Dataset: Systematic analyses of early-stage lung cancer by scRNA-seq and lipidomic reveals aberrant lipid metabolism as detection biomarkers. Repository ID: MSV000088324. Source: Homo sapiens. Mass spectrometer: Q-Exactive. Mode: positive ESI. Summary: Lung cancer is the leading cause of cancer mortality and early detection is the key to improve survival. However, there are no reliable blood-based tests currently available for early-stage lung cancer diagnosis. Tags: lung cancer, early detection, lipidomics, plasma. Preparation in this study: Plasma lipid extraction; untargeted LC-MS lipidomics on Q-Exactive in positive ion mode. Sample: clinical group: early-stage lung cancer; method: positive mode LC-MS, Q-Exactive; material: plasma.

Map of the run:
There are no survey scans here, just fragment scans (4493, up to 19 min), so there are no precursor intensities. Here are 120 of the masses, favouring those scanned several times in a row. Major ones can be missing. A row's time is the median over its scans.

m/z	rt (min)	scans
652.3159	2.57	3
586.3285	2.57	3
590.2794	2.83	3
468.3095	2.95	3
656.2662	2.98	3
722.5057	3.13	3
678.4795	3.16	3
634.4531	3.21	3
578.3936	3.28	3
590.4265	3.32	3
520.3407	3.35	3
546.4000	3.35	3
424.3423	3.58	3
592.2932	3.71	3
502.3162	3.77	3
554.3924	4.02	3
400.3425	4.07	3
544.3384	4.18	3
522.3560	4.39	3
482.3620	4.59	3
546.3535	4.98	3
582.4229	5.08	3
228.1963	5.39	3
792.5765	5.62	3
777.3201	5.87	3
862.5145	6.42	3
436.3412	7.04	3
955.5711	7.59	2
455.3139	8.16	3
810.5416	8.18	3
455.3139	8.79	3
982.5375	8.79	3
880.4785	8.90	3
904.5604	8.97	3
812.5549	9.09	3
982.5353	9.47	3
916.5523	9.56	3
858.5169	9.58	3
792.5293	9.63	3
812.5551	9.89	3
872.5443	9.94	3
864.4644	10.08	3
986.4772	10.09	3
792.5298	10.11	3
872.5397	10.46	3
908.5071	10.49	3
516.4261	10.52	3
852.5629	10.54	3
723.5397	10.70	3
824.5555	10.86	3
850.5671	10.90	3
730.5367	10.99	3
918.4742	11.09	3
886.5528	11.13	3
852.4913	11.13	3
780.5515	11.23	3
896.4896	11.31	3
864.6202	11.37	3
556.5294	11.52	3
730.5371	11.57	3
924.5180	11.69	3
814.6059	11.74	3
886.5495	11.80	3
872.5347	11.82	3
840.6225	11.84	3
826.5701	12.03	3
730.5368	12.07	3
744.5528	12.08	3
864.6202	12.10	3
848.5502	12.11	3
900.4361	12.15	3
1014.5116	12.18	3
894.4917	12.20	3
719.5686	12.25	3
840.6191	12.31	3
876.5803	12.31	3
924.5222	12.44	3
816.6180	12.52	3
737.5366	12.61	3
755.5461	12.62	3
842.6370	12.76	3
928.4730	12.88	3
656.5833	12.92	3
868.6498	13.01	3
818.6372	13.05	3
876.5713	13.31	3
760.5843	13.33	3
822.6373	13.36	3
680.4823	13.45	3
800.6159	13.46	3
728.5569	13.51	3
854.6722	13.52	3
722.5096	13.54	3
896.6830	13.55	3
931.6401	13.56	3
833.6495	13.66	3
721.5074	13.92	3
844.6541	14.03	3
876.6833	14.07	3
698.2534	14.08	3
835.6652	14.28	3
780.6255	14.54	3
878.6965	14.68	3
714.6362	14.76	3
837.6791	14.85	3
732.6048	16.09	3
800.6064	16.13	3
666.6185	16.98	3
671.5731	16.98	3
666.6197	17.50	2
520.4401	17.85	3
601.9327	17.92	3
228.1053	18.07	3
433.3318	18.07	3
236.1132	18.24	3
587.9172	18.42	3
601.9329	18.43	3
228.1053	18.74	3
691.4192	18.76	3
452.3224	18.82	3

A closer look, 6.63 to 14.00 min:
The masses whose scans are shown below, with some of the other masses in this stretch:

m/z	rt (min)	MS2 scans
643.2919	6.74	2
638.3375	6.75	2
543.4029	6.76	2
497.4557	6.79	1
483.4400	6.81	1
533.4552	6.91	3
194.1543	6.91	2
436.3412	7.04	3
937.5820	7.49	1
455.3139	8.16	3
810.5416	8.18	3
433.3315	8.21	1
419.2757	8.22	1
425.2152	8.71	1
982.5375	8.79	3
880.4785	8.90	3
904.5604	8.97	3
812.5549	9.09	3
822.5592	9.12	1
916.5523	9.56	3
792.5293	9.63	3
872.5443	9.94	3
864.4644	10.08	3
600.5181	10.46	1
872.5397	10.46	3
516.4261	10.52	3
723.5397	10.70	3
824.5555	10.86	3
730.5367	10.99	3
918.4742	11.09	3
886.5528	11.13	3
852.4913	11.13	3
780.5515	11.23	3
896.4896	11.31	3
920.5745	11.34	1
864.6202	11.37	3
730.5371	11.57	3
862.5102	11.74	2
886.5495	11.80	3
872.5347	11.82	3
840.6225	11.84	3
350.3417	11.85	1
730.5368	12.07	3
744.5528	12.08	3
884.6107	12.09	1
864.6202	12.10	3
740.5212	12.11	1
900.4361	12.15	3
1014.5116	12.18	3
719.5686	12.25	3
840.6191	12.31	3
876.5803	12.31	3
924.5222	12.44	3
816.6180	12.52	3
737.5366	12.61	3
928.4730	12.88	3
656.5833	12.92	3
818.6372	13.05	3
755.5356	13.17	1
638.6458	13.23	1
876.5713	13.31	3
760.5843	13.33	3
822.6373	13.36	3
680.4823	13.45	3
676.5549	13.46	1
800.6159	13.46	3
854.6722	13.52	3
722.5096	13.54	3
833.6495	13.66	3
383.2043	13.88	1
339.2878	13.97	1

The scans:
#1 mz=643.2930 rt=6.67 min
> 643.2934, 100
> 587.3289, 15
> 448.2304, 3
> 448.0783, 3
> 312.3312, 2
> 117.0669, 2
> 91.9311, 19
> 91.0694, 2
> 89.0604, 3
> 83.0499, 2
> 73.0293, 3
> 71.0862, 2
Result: Ion formula probably C33H50NaO7P2+. Another ion of the same compound would help confirm this.

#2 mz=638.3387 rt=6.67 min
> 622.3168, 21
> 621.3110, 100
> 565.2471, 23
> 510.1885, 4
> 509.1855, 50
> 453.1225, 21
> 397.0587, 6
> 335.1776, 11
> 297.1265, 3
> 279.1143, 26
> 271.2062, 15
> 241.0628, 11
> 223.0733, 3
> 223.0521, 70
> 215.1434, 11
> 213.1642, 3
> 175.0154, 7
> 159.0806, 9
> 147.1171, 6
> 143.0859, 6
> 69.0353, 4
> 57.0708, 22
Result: Tentatively CC(C)(C)c1ccc(OP2OCC3(CO2)COP(=O)(Oc2ccc(C(C)(C)C)cc2C(C)(C)C)OC3)c(C(C)(C)C)c1 (C33H50O7P2, [M+NH4]+). Estimated probability 0.55.
Chance of each structure for C33H50O7P2 [M+NH4]+:
55% CC(C)(C)c1ccc(OP2OCC3(CO2)COP(=O)(Oc2ccc(C(C)(C)C)cc2C(C)(C)C)OC3)c(C(C)(C)C)c1
45% other
Peak assignments:
621.3110 C33H51O7P2+ loss of NH3
565.2471 C29H43O7P2+ loss of C4H11N
509.1855 C25H35O7P2+
453.1225 C21H27O7P2+
397.0587 C17H19O7P2+
271.2062 C19H27O+
241.0628 C11H14O4P+
215.1434 C15H19O+
175.0154 C6H8O4P+
159.0806 C11H11O+
147.1171 C11H15+
143.0859 C11H11+
69.0353 C4H5O+
57.0708 C4H9+

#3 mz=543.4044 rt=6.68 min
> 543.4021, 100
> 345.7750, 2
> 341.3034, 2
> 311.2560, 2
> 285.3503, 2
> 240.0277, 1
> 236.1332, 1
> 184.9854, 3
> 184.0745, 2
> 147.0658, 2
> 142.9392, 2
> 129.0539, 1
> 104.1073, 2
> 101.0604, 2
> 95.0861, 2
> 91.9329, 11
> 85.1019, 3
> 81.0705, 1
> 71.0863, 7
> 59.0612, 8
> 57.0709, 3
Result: Ion formula probably C32H56NaO5+. Another ion of the same compound would help confirm this.

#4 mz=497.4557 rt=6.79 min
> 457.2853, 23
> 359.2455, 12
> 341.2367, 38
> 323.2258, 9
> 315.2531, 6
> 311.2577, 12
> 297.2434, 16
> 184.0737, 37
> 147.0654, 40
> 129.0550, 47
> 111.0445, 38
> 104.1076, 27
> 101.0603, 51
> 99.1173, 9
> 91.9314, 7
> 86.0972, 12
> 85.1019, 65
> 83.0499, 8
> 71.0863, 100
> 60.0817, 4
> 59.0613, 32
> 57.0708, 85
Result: Low-mass fragments fit 104.1076 C5H14NO+, 99.1173 C7H15+, 86.0972 C5H12N+, 85.1019 C6H13+, 71.0863 C5H11+, 59.0613 C2H7N2+, 57.0708 C4H9+. Possible markers: 104.1076 (choline).

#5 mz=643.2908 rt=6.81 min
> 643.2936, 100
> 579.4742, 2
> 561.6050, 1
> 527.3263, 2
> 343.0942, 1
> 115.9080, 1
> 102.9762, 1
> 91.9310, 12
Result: Appears at about the same time as scan 2, and together they fit one molecule, C33H50O7P2, as [M+NH4]+ there and [M+Na]+ here. That would make the ion C33H50NaO7P2+.

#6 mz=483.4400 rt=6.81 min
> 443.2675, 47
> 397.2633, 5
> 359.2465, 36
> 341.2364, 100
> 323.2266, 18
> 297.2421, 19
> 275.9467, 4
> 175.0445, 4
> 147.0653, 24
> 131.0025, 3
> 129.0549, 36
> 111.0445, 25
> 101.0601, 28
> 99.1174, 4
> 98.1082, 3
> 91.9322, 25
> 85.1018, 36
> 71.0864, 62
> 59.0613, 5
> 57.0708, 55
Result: Likely formula C30H58O4 ([M+H]+, ion C30H59O4+). Estimated probability 0.98.
Chance of each structure for C30H58O4 [M+H]+:
17% bis(10-methylundecyl) hexanedioate, CC(C)CCCCCCCCCOC(=O)CCCCC(=O)OCCCCCCCCCC(C)C
15% didodecyl hexanedioate, CCCCCCCCCCCCOC(=O)CCCCC(=O)OCCCCCCCCCCCC
5% bis(2-ethyldecyl) hexanedioate, CCCCCCCCC(CC)COC(=O)CCCCC(=O)OCC(CC)CCCCCCCC
4% bis(2-butyloctyl) hexanedioate, CCCCCCC(CCCC)COC(=O)CCCCC(=O)OCC(CCCC)CCCCCC
59% other
Peak assignments:
297.2421 C18H33O3+
147.0653 C6H11O4+
129.0549 C6H9O3+
111.0445 C6H7O2+
101.0601 C5H9O2+
85.1018 C6H13+
71.0864 C5H11+
57.0708 C4H9+

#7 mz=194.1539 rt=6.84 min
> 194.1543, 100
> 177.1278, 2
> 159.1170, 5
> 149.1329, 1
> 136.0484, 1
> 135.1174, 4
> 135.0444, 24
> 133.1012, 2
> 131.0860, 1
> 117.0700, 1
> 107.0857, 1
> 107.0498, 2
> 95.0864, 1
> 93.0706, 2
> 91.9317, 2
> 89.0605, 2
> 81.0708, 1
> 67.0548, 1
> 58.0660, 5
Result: Likely formula C12H19NO ([M+H]+, ion C12H20NO+).

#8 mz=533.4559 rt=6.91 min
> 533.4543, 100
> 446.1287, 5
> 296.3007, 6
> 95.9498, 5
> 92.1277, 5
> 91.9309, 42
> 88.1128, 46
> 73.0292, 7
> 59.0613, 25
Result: The ion is C32H62NaO4+. Another ion of the same compound would help confirm this. Some main peaks are unassigned, so the spectrum may be mixed.

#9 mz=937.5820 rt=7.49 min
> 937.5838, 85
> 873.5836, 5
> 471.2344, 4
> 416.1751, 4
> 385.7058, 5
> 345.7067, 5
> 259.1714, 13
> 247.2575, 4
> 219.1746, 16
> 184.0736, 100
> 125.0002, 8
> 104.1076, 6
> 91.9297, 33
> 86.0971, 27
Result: Low-mass fragments fit 104.1076 C5H14NO+, 86.0971 C5H12N+.

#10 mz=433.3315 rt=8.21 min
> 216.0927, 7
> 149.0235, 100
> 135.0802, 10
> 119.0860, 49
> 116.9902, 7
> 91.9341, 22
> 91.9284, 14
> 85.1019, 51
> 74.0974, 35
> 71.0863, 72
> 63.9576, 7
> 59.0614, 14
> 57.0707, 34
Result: Likely formula C27H44O4 ([M+H]+, ion C27H45O4+). Estimated probability 0.87. Likely class: Benzene and substituted derivatives.
Chance of each structure for C27H44O4 [M+H]+:
14% CC(C)CCCCCCCOC(=O)c1ccccc1C(=O)OCCCCCCC(C)C
9% 2-O-decyl 1-O-nonyl benzene-1,2-dicarboxylate, CCCCCCCCCCOC(=O)c1ccccc1C(=O)OCCCCCCCCC
77% other
Peak assignments:
149.0235 C8H5O3+
135.0802 C9H11O+
119.0860 C9H11+
85.1019 C6H13+
71.0863 C5H11+
57.0707 C4H9+

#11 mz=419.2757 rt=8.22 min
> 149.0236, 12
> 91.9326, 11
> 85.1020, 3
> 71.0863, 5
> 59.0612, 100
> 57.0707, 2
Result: Low-mass fragments fit 71.0863 C5H11+, 59.0612 C2H7N2+. Candidate ion formulas, none certain: C20H39N2O7+, score 0.16.

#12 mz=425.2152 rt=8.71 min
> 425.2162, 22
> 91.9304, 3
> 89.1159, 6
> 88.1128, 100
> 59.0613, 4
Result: Tentatively 6-ethoxy-2,4-dimethylquinoline, CCOc1ccc2nc(C)cc(C)c2c1 (C13H15NO, [2M+Na]+). Another ion of the same compound would help confirm this. Estimated probability 0.53.
Peak assignments:
88.1128 C5H14N+

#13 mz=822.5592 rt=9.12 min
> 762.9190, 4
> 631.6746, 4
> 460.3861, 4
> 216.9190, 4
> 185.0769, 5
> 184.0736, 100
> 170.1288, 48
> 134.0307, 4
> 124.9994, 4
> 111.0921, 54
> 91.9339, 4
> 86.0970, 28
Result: Likely formula C46H80NO9P ([M+H]+, ion C46H81NO9P+). Estimated probability 0.74.
Peak assignments:
184.0736 C5H15NO4P+
124.9994 C2H6O4P+
86.0970 C5H12N+

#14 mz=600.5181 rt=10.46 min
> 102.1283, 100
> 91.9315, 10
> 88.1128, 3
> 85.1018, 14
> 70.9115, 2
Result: Low-mass fragments fit 102.1283 C6H16N+, 85.1018 C6H13+. Candidate ion formulas, none certain: C35H70NO6+, score 0.60.

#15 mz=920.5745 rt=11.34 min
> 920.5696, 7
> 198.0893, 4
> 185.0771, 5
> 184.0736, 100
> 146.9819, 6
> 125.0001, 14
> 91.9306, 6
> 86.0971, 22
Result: Ion formula probably C50H83NO12P+. Estimated probability 0.61.
Chance of each structure:
5% CCC=CCC=CCC=CCC=CCC=CCC=CCCC(=O)OCC(COP(=O)(O)OCC[N+](C)(C)C)OC(=O)CCCC=CCC1C(O)CC(O)OC1C=CC(O)CCCCC as [M+H]+
4% CCC=CCC=CCC=CCC=CCC=CCC=CCCC(=O)OCC(COP(=O)(O)OCC[N+](C)(C)C)OC(=O)CCCCC(=O)CC1C(O)CC(O)C1C=CC(O)CCCCC as [M+H]+
3% CCC=CCC=CCC=CCC=CCC=CCC=CCCC(=O)OC(COC(=O)CCCC=CCC1C(O)CC(O)OC1C=CC(O)CCCCC)COP(=O)([O-])OCC[N+](C)(C)C as [M+H]+
88% other
Peak assignments:
920.5696 precursor
184.0736 C5H15NO4P+
125.0001 C2H6O4P+
86.0971 C5H12N+

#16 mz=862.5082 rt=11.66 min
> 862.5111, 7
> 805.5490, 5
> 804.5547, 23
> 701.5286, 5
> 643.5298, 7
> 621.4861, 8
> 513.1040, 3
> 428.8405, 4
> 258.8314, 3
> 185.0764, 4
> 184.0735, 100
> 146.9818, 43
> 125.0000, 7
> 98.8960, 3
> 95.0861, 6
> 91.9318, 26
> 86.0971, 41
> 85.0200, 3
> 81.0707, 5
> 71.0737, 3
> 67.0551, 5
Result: Low-mass fragments fit 86.0971 C5H12N+, 81.0707 C6H9+, 67.0551 C5H7+.

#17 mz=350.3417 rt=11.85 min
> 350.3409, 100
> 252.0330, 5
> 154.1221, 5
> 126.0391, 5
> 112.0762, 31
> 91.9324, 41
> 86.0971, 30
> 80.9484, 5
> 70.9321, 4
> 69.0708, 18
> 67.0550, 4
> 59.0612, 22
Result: Ion formula probably C23H44NO+. Estimated probability 0.87.
Peak assignments:
350.3409 precursor
154.1221 C9H16NO+
112.0762 C6H10NO+
86.0971 C5H12N+
69.0708 C5H9+
67.0550 C5H7+

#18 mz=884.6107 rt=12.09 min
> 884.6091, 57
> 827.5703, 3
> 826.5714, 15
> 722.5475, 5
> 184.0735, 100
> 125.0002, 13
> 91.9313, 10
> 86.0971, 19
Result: Ion formula probably C48H87NO11P+. A better scan would help confirm this. Estimated probability 0.57.
Peak assignments:
884.6091 precursor
826.5714 C45H81NO10P+ loss of C3H6O
184.0735 C5H15NO4P+
125.0002 C2H6O4P+
86.0971 C5H12N+

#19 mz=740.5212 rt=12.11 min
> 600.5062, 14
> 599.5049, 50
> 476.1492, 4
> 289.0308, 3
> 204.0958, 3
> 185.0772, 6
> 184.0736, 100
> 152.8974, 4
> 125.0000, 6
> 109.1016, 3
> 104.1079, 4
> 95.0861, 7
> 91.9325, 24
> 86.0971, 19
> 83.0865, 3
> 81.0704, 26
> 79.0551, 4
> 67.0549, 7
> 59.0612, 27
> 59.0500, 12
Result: The ion is C41H75NO8P+. Estimated probability 0.93. Likely class: Glycerophospholipids. A better scan would help confirm this.
Peak assignments:
599.5049 C39H67O4+
184.0736 C5H15NO4P+
125.0000 C2H6O4P+
95.0861 C7H11+
86.0971 C5H12N+
81.0704 C6H9+
67.0549 C5H7+
59.0500 C3H7O+

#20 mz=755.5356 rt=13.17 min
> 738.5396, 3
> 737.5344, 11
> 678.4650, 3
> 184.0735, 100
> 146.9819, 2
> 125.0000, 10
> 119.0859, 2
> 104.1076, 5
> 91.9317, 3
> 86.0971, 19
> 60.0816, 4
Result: Neutral losses: H2O to 737.5344. Low-mass fragments fit 86.0971 C5H12N+.

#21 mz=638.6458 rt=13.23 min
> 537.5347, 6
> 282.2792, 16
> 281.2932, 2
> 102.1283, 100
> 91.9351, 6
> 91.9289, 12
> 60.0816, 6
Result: Candidate ion formulas, none certain: C41H84NO3+, score 0.57. If right, neutral C41H83NO3, [M+H]+. Assuming C41H84NO3+: assigned product ions: 282.2792 C18H36NO+, 102.1283 C6H16N+, 60.0816 C3H10N+.

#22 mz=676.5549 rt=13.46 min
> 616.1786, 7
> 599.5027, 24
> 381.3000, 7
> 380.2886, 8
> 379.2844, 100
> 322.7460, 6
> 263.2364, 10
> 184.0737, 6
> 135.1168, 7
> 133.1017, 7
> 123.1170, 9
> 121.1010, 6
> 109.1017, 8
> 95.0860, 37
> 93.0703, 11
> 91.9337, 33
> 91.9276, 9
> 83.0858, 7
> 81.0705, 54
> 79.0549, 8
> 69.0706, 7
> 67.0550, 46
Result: Likely formula C41H70O6 ([M+NH4]+, ion C41H74NO6+). Estimated probability 0.89. Likely class: Glycerolipids.
Peak assignments:
599.5027 C39H67O4+ loss of C2H7NO2
381.3000 C23H41O4+
379.2844 C23H39O4+
263.2364 C18H31O+
135.1168 C10H15+
133.1017 C10H13+
123.1170 C9H15+
121.1010 C9H13+
109.1017 C8H13+
95.0860 C7H11+
93.0703 C7H9+
83.0858 C6H11+
81.0705 C6H9+
79.0549 C6H7+
69.0706 C5H9+
67.0550 C5H7+

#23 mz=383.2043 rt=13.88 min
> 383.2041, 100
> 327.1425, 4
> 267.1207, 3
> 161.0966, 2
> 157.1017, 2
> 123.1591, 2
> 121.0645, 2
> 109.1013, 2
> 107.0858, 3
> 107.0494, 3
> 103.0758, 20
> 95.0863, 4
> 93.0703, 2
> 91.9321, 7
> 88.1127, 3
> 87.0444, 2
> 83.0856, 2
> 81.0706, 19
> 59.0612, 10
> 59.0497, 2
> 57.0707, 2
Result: [M+Na]+ of C18H32O7, probably Tributyl citrate, CCCCOC(=O)CC(O)(CC(=O)OCCCC)C(=O)OCCCC. A better scan would help confirm this. Estimated probability 0.74.
Chance of each structure for C18H32O7 [M+Na]+:
74% Tributyl citrate, CCCCOC(=O)CC(O)(CC(=O)OCCCC)C(=O)OCCCC
26% other
Peak assignments:
383.2041 precursor
327.1425 C14H24NaO7+ loss of C4H8
267.1207 C12H20NaO5+
161.0966 C11H13O+
157.1017 C12H13+
109.1013 C8H13+
107.0858 C8H11+
107.0494 C7H7O+
103.0758 C5H11O2+
95.0863 C7H11+
93.0703 C7H9+
87.0444 C4H7O2+
83.0856 C6H11+
81.0706 C6H9+
59.0497 C3H7O+
57.0707 C4H9+

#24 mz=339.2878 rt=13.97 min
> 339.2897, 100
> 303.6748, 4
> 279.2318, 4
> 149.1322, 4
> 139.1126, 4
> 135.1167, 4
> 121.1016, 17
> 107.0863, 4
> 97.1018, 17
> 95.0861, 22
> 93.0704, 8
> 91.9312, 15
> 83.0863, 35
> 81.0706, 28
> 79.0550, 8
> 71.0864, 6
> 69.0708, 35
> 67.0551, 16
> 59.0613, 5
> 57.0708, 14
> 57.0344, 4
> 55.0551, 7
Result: The ion is C21H39O3+. A better scan would help confirm this. Estimated probability 0.95.
Peak assignments:
339.2897 precursor
279.2318 C18H31O2+ loss of C3H8O
149.1322 C11H17+
139.1126 C9H15O+
135.1167 C10H15+
121.1016 C9H13+
107.0863 C8H11+
97.1018 C7H13+
95.0861 C7H11+
93.0704 C7H9+
83.0863 C6H11+
81.0706 C6H9+
79.0550 C6H7+
71.0864 C5H11+
69.0708 C5H9+
67.0551 C5H7+
57.0708 C4H9+
57.0344 C3H5O+
55.0551 C4H7+

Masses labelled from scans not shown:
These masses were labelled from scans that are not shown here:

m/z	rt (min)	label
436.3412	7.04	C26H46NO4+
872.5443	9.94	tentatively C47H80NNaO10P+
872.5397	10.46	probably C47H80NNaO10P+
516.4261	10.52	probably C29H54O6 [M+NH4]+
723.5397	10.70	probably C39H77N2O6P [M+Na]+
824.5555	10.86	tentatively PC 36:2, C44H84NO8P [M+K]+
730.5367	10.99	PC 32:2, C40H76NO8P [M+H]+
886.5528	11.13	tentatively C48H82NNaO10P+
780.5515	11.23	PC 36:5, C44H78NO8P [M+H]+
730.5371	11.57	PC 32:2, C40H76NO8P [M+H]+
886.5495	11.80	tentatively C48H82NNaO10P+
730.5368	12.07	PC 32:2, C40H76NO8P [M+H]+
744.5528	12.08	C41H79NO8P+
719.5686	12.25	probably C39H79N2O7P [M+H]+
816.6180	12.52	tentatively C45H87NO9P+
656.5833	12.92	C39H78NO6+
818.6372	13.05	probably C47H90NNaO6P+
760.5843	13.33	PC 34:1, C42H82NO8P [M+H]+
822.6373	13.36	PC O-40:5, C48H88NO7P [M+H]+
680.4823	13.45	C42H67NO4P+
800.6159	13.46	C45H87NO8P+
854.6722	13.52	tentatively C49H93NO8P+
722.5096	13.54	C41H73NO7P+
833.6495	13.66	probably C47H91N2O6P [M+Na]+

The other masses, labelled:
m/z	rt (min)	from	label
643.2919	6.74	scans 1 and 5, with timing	probably [M+Na]+ of the molecule that gives 638.3375 (C33H50O7P2), usually a lab contaminant
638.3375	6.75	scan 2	tentatively CC(C)(C)c1ccc(OP2OCC3(CO2)COP(=O)(Oc2ccc(C(C)(C)C)cc2C(C)(C)C)OC3)c(C(C)(C)C)c1, C33H50O7P2 [M+NH4]+, usually a lab contaminant
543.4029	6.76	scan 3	tentatively C32H56NaO5+
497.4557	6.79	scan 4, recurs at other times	unassigned (perhaps background, or a peak's tail)
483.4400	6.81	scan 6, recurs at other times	probably C30H58O4 [M+H]+ (perhaps background, or a peak's tail)
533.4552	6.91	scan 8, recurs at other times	probably C32H62NaO4+ (the spectrum may be mixed) (perhaps background, or a peak's tail)
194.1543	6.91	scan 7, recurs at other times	probably C12H19NO [M+H]+ (perhaps background, or a peak's tail)
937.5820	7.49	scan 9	unassigned
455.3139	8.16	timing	probably [M+Na]+ of the molecule that gives 433.3315 (C27H44O4)
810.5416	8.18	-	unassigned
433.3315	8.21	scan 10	probably C27H44O4 [M+H]+
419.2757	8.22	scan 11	unassigned
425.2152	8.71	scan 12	tentatively 6-ethoxy-2,4-dimethylquinoline, C13H15NO [2M+Na]+
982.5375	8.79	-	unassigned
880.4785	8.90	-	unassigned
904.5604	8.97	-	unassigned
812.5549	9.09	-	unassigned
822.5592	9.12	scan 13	probably C46H80NO9P [M+H]+
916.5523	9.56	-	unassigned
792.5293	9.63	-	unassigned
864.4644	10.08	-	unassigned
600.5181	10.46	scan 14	unassigned
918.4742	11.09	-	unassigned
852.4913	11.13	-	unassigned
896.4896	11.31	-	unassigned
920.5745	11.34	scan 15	tentatively C50H83NO12P+
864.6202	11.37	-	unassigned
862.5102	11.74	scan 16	unassigned
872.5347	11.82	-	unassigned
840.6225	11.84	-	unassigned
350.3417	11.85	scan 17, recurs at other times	tentatively C23H44NO+ (perhaps background, or a peak's tail)
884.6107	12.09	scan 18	tentatively C48H87NO11P+
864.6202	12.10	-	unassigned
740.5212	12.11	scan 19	probably C41H75NO8P+
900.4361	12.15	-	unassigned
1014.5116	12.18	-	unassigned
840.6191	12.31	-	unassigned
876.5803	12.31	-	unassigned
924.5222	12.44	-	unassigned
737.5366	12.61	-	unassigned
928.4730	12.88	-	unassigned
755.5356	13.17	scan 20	unassigned
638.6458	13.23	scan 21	unassigned
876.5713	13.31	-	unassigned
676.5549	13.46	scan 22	probably C41H70O6 [M+NH4]+
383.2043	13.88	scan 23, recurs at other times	likely Tributyl citrate, C18H32O7 [M+Na]+, usually a lab contaminant (perhaps background, or a peak's tail)
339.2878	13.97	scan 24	probably C21H39O3+

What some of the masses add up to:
- At 6.75 min, 2 masses probably come from one molecule, tentatively CC(C)(C)c1ccc(OP2OCC3(CO2)COP(=O)(Oc2ccc(C(C)(C)C)cc2C(C)(C)C)OC3)c(C(C)(C)C)c1 (C33H50O7P2), usually a lab contaminant: 638.3375 [M+NH4]+ and 643.2919 [M+Na]+.
- At 8.21 min, 2 masses probably come from one molecule, C27H44O4: 433.3315 [M+H]+ and 455.3139 [M+Na]+.